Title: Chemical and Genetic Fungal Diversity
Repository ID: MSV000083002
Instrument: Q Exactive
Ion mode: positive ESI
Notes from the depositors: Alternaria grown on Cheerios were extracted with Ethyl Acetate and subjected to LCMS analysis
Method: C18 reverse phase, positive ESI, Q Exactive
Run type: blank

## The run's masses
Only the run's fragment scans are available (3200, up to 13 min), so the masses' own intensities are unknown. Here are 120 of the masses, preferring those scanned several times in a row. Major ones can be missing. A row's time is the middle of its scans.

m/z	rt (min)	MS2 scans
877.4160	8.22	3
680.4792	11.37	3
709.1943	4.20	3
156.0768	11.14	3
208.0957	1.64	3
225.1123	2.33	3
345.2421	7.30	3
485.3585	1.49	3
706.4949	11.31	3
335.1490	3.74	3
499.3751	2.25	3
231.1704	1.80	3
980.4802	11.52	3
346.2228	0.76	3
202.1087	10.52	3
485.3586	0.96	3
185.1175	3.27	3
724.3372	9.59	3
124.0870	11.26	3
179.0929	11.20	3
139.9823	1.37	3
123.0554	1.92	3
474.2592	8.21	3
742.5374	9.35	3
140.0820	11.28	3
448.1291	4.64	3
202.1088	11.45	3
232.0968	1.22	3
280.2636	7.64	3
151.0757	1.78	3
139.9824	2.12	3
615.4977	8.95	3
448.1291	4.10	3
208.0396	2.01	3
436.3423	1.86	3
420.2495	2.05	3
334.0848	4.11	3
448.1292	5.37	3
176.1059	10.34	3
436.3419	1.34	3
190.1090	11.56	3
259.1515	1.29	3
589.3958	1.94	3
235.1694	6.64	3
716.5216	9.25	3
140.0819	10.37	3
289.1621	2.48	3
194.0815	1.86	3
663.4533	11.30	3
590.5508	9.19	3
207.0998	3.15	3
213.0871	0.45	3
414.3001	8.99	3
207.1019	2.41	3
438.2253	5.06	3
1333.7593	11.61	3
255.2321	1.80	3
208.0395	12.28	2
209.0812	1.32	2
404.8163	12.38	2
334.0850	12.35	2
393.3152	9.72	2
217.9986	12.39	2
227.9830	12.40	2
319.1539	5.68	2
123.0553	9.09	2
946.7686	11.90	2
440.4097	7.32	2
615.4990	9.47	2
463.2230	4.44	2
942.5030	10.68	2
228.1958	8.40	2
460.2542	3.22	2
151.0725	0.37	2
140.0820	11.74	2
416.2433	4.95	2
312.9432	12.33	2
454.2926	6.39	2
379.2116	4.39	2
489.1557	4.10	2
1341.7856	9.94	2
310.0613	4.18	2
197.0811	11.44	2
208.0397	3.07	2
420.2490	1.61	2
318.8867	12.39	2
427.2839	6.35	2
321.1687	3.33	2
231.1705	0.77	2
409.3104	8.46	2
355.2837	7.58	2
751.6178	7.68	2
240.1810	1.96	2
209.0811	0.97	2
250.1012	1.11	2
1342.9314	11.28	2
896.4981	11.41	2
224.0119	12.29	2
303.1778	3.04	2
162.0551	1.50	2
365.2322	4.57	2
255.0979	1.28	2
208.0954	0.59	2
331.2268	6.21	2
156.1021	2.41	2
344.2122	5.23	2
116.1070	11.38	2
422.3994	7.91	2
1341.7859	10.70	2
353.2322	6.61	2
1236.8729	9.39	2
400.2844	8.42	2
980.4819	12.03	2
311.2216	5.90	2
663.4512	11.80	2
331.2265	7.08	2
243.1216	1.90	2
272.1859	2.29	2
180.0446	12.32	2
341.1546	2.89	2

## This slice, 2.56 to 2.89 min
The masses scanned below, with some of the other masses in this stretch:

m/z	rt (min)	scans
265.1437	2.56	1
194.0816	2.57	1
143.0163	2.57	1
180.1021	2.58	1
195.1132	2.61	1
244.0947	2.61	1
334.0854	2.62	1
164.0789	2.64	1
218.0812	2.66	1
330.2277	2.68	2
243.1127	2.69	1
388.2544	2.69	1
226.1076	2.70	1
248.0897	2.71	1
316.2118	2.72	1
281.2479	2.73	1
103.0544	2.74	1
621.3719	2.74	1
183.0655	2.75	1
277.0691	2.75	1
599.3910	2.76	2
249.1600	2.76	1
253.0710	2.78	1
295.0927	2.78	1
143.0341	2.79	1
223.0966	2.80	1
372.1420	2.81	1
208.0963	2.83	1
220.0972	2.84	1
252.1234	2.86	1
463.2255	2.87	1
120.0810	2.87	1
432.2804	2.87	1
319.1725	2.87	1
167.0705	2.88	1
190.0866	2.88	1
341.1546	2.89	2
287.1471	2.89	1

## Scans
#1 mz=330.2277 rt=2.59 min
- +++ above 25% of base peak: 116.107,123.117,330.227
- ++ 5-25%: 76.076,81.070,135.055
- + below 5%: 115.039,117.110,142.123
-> C17H32NO5+; most likely C17H31NO5 as [M+H]+. No structure assigned. Likely class: Fatty Acyls.
Chance of each structure for C17H31NO5 [M+H]+:
COCCN1C(C)(C)CC(OC(=O)CCCC(=O)O)CC1(C)C (in silico), p=0.09
COCCN1C(C)(C)CC(OC(=O)CCC(=O)OC)CC1(C)C (in silico), p=0.06
none of these, p=0.85
Peaks:
76.076: C3H10NO+
81.070: C6H9+
115.039: C5H7O3+
116.107: C6H14NO+
123.117: C9H15+
142.123: C8H16NO+
330.227: precursor

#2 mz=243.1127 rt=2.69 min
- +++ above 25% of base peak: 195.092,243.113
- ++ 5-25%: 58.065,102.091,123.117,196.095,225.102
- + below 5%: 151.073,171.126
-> C14H15N2O2+; most likely C14H14N2O2 as [M+H]+. No structure assigned.
Chance of each structure for C14H14N2O2 [M+H]+:
Fusarindole C, OCCC(O)c1nccc2c1[nH]c1ccccc12, p=0.49
none of these, p=0.51
Peaks:
58.065: C3H8N+
195.092: C13H11N2+ loss of CH4O2
225.102: C14H13N2O+ loss of H2O
243.113: precursor

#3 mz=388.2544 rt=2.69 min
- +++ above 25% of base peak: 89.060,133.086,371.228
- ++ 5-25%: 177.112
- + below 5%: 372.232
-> Best structure, with high confidence: Octaethylene glycol, OCCOCCOCCOCCOCCOCCOCCOCCO (C16H34O9, [M+NH4]+). Likely class: Organooxygen compounds.
Chance of each structure for C16H34O9 [M+NH4]+:
Octaethylene glycol, OCCOCCOCCOCCOCCOCCOCCOCCO, p=0.91
none of these, p=0.09
Peaks:
89.060: C4H9O2+ (piece *CCOCCO)
133.086: C6H13O3+ (piece *CCOCCOCCO)
177.112: C8H17O4+ (piece *CCOCCOCCOCCO)
371.228: C16H35O9+ loss of NH3

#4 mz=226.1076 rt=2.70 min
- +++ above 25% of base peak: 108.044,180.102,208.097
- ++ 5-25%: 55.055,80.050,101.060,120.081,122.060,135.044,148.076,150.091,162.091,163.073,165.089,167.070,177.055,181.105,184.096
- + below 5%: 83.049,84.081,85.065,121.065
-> C11H16NO4+; most likely C11H15NO4 as [M+H]+. No structure assigned.
Chance of each structure for C11H15NO4 [M+H]+:
5-[2-formyl-5-(hydroxymethyl)pyrrol-1-yl]pentanoic acid, O=Cc1ccc(CO)n1CCCCC(=O)O (in silico), p=0.11
none of these, p=0.89
Peaks:
55.055: C4H7+
80.050: C5H6N+
83.049: C5H7O+
84.081: C5H10N+
85.065: C5H9O+
101.060: C5H9O2+
108.044: C6H6NO+
120.081: C8H10N+
121.065: C8H9O+
122.060: C7H8NO+
135.044: C8H7O2+ loss of C3H9NO2
148.076: C9H10NO+ loss of C2H6O3
150.091: C9H12NO+ loss of C2H4O3
162.091: C10H12NO+ loss of CH2O2 + H2O
167.070: C9H11O3+ loss of C2H5NO
177.055: C10H9O3+
180.102: C10H14NO2+ loss of CH2O2
184.096: C9H14NO3+ loss of C2H2O
208.097: C11H14NO3+ loss of H2O

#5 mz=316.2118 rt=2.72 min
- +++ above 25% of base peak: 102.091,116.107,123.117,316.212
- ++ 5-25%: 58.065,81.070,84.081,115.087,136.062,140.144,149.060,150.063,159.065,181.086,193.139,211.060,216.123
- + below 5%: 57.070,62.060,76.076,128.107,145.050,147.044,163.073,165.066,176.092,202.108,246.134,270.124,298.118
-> C16H30NO5+; most likely C16H29NO5 as [M+H]+. No structure assigned.
Chance of each structure for C16H29NO5 [M+H]+:
COC(=O)CCC(=O)OCCN1C(C)(C)CC(O)CC1(C)C, p=0.38
C=C(CC(=O)OC)OOCCN1C(C)(C)CC(O)CC1(C)C, p=0.19
CCCON1C(C)(C)CC(OC(=O)CCC(=O)O)CC1(C)C, p=0.04
none of these, p=0.39
Peaks:
57.070: C4H9+
58.065: C3H8N+
62.060: C2H8NO+
76.076: C3H10NO+
81.070: C6H9+
84.081: C5H10N+
102.091: C5H12NO+
116.107: C6H14NO+
123.117: C9H15+
128.107: C7H14NO+
140.144: C9H18N+
145.050: C6H9O4+
147.044: C9H7O2+
149.060: C9H9O2+
159.065: C7H11O4+
176.092: C7H14NO4+
202.108: C9H16NO4+
216.123: C10H18NO4+
246.134: C11H20NO5+ loss of C5H10
316.212: precursor

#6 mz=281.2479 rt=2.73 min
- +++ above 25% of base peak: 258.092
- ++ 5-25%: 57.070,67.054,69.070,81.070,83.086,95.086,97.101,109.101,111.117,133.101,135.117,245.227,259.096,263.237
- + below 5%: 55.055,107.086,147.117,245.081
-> The ion is C18H33O2+. Much of the strong signal is not assigned to this ion.

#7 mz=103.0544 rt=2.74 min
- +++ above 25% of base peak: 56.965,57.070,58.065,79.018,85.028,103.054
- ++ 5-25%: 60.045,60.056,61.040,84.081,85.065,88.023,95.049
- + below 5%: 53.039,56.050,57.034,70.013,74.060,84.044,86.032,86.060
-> Unassigned.

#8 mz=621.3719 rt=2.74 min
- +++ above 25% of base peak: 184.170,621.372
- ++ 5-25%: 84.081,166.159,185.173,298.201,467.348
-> Fragments with one fitting formula: 166.159 C11H20N+, 84.081 C5H10N+.

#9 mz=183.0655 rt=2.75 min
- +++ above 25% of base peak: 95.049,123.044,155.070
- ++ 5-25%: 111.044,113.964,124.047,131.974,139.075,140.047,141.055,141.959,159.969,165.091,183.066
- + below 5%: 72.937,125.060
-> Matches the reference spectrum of Syringaldehyde. Formula C9H10O4, ion [M+H]+, structure COc1cc(C=O)cc(OC)c1O.
Peaks:
95.049: C6H7O+ loss of C3H4O3
123.044: C7H7O2+ loss of C2H4O2
140.047: C7H8O3+•
155.070: C8H11O3+ loss of CO
183.066: precursor

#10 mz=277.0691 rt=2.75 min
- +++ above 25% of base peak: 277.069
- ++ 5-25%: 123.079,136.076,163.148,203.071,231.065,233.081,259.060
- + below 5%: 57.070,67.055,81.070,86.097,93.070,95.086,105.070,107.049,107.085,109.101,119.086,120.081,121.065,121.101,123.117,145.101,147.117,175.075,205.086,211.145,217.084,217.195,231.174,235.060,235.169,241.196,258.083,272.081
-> Mass differences fit C2H2O to 235.060. Fragments with one fitting formula: 121.101 C9H13+, 121.065 C8H9O+, 119.086 C9H11+, 109.101 C8H13+, 107.085 C8H11+, 107.049 C7H7O+, 105.070 C8H9+, 95.086 C7H11+, 93.070 C7H9+, 86.097 C5H12N+, 81.070 C6H9+, 67.055 C5H7+, 57.070 C4H9+.

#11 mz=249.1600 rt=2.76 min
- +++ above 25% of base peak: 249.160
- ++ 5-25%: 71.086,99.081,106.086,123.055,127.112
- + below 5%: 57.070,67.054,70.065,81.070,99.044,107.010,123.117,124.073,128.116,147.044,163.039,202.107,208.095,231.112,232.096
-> Fragments with one fitting formula: 127.112 C8H15O+, 123.117 C9H15+, 123.055 C6H7N2O+, 99.081 C6H11O+, 81.070 C6H9+, 71.086 C5H11+, 57.070 C4H9+. Ranked ion formulas (unconfirmed): C14H21N2O2+, score 0.44.

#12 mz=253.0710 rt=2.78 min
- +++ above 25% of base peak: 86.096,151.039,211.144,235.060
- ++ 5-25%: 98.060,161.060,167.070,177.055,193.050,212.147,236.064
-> Mass differences fit H2O to 235.060, C2H4O2 to 193.050. Fragments with one fitting formula: 98.060 C5H8NO+.

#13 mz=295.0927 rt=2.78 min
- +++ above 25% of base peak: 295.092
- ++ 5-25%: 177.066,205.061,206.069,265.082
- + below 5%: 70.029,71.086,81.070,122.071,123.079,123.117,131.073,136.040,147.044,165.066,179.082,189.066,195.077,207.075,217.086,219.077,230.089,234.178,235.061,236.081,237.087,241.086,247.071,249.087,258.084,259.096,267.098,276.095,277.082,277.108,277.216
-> Best ion formula, uncertain: C13H15N2O6+.
Peaks:
70.029: C3H4NO+
71.086: C5H11+
81.070: C6H9+
136.040: C7H6NO2+
147.044: C9H7O2+
165.066: C8H9N2O2+
177.066: C9H9N2O2+
179.082: C9H11N2O2+
189.066: C10H9N2O2+
195.077: C9H11N2O3+
205.061: C10H9N2O3+ loss of C3H6O3
206.069: C10H10N2O3+•
219.077: C11H11N2O3+ loss of C2H4O3
235.061: C12H11O5+ loss of CH4N2O
237.087: C11H13N2O4+ loss of C2H2O2
247.071: C12H11N2O4+ loss of CH4O2
249.087: C12H13N2O4+ loss of CH2O2
265.082: C12H13N2O5+ loss of CH2O
267.098: C12H15N2O5+ loss of CO
277.082: C13H13N2O5+ loss of H2O
295.092: precursor

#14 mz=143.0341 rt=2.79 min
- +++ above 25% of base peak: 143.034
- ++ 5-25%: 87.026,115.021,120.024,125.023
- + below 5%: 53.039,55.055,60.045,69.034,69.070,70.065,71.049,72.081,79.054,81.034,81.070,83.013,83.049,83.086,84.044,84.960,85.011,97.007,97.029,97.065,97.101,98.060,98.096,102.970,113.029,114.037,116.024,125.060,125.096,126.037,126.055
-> C6H7O4+; most likely C6H6O4 as [M+H]+. No structure assigned.

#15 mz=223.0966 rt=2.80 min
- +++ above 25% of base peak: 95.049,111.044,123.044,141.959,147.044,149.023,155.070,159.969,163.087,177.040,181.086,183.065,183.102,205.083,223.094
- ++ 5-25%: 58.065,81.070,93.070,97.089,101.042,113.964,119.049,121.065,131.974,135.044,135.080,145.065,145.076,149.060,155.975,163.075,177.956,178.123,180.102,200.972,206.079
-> Mass differences fit C2H2O to 181.086, C2H4O2 to 163.075. Fragments with one fitting formula: 155.070 C8H11O3+, 145.076 C9H9N2+, 135.080 C9H11O+, 123.044 C7H7O2+, 121.065 C8H9O+, 111.044 C6H7O2+, 95.049 C6H7O+, 93.070 C7H9+, 81.070 C6H9+, 58.065 C3H8N+.

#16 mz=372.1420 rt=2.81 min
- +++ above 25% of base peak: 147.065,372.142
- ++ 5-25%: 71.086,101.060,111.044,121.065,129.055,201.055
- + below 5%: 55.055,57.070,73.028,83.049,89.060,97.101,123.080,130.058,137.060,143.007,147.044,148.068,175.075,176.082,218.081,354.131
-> Best ion formula, uncertain: C18H23NNaO6+. Another ion of the same compound would help confirm this.
Peaks:
55.055: C4H7+
57.070: C4H9+
71.086: C5H11+
73.028: C3H5O2+
83.049: C5H7O+
89.060: C4H9O2+
97.101: C7H13+
101.060: C5H9O2+
111.044: C6H7O2+
121.065: C8H9O+
123.080: C8H11O+
129.055: C6H9O3+
137.060: C8H9O2+
147.044: C9H7O2+
147.065: C6H11O4+
175.075: C11H11O2+
201.055: C12H9O3+
218.081: C12H12NO3+
354.131: C18H21NNaO5+ loss of H2O
372.142: precursor

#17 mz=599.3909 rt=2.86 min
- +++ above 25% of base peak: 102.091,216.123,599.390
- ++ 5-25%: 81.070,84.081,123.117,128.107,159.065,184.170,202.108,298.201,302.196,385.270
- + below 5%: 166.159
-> Ranked ion formulas (unconfirmed): C31H55N2O9+, score 0.57. If C31H55N2O9+: assigned product ions: 385.270 C20H37N2O5+, 302.196 C15H28NO5+, 298.201 C16H28NO4+, 216.123 C10H18NO4+, 202.108 C9H16NO4+, 184.170 C11H22NO+, 166.159 C11H20N+, 159.065 C7H11O4+, 128.107 C7H14NO+, 123.117 C9H15+, 102.091 C5H12NO+, 84.081 C5H10N+, 81.070 C6H9+.

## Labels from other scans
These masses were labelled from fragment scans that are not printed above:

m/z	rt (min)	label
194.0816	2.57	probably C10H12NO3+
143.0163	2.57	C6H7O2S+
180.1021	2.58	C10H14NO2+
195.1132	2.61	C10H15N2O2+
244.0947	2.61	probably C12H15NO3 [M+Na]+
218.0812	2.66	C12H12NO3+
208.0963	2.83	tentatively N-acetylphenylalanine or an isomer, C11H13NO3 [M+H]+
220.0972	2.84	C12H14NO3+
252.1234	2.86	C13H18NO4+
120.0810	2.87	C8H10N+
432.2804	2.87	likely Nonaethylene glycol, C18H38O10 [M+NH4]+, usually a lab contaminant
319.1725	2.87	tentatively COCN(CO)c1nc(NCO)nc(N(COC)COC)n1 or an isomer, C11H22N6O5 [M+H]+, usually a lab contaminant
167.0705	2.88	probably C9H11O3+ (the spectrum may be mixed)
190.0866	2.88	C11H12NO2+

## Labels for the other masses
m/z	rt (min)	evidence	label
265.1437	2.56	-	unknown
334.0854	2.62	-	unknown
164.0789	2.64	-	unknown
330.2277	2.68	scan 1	probably C17H31NO5 [M+H]+
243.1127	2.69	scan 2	probably C14H14N2O2 [M+H]+
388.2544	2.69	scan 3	Octaethylene glycol, C16H34O9 [M+NH4]+, usually a lab contaminant
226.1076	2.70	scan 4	probably C11H15NO4 [M+H]+
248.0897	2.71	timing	probably [M+Na]+ of the molecule that gives 226.1076 (C11H15NO4)
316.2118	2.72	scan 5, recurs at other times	probably C16H29NO5 [M+H]+ (perhaps background, or a peak's tail)
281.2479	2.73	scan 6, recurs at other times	probably C18H33O2+ (the spectrum may be mixed) (perhaps background, or a peak's tail)
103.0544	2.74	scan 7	unknown
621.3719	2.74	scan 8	unknown
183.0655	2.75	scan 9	putatively Syringaldehyde, C9H10O4 [M+H]+
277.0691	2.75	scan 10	unknown
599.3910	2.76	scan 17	unknown
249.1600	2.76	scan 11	unknown
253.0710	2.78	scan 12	unknown
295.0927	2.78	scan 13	tentatively C13H15N2O6+
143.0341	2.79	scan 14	probably C6H6O4 [M+H]+
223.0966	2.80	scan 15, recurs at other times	unknown (perhaps background, or a peak's tail)
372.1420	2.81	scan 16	tentatively C18H23NNaO6+
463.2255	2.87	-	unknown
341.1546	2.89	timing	probably [M+Na]+ of the molecule that gives 319.1725 (tentatively COCN(CO)c1nc(NCO)nc(N(COC)COC)n1 or an isomer), usually a lab contaminant
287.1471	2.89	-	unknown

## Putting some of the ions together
- At 2.70 min, 2 masses probably come from one molecule, C11H15NO4: 226.1076 [M+H]+ and 248.0897 [M+Na]+.
- At 2.87 min, 2 masses probably come from one molecule, tentatively COCN(CO)c1nc(NCO)nc(N(COC)COC)n1 or an isomer (C11H22N6O5), usually a lab contaminant: 319.1725 [M+H]+ and 341.1546 [M+Na]+.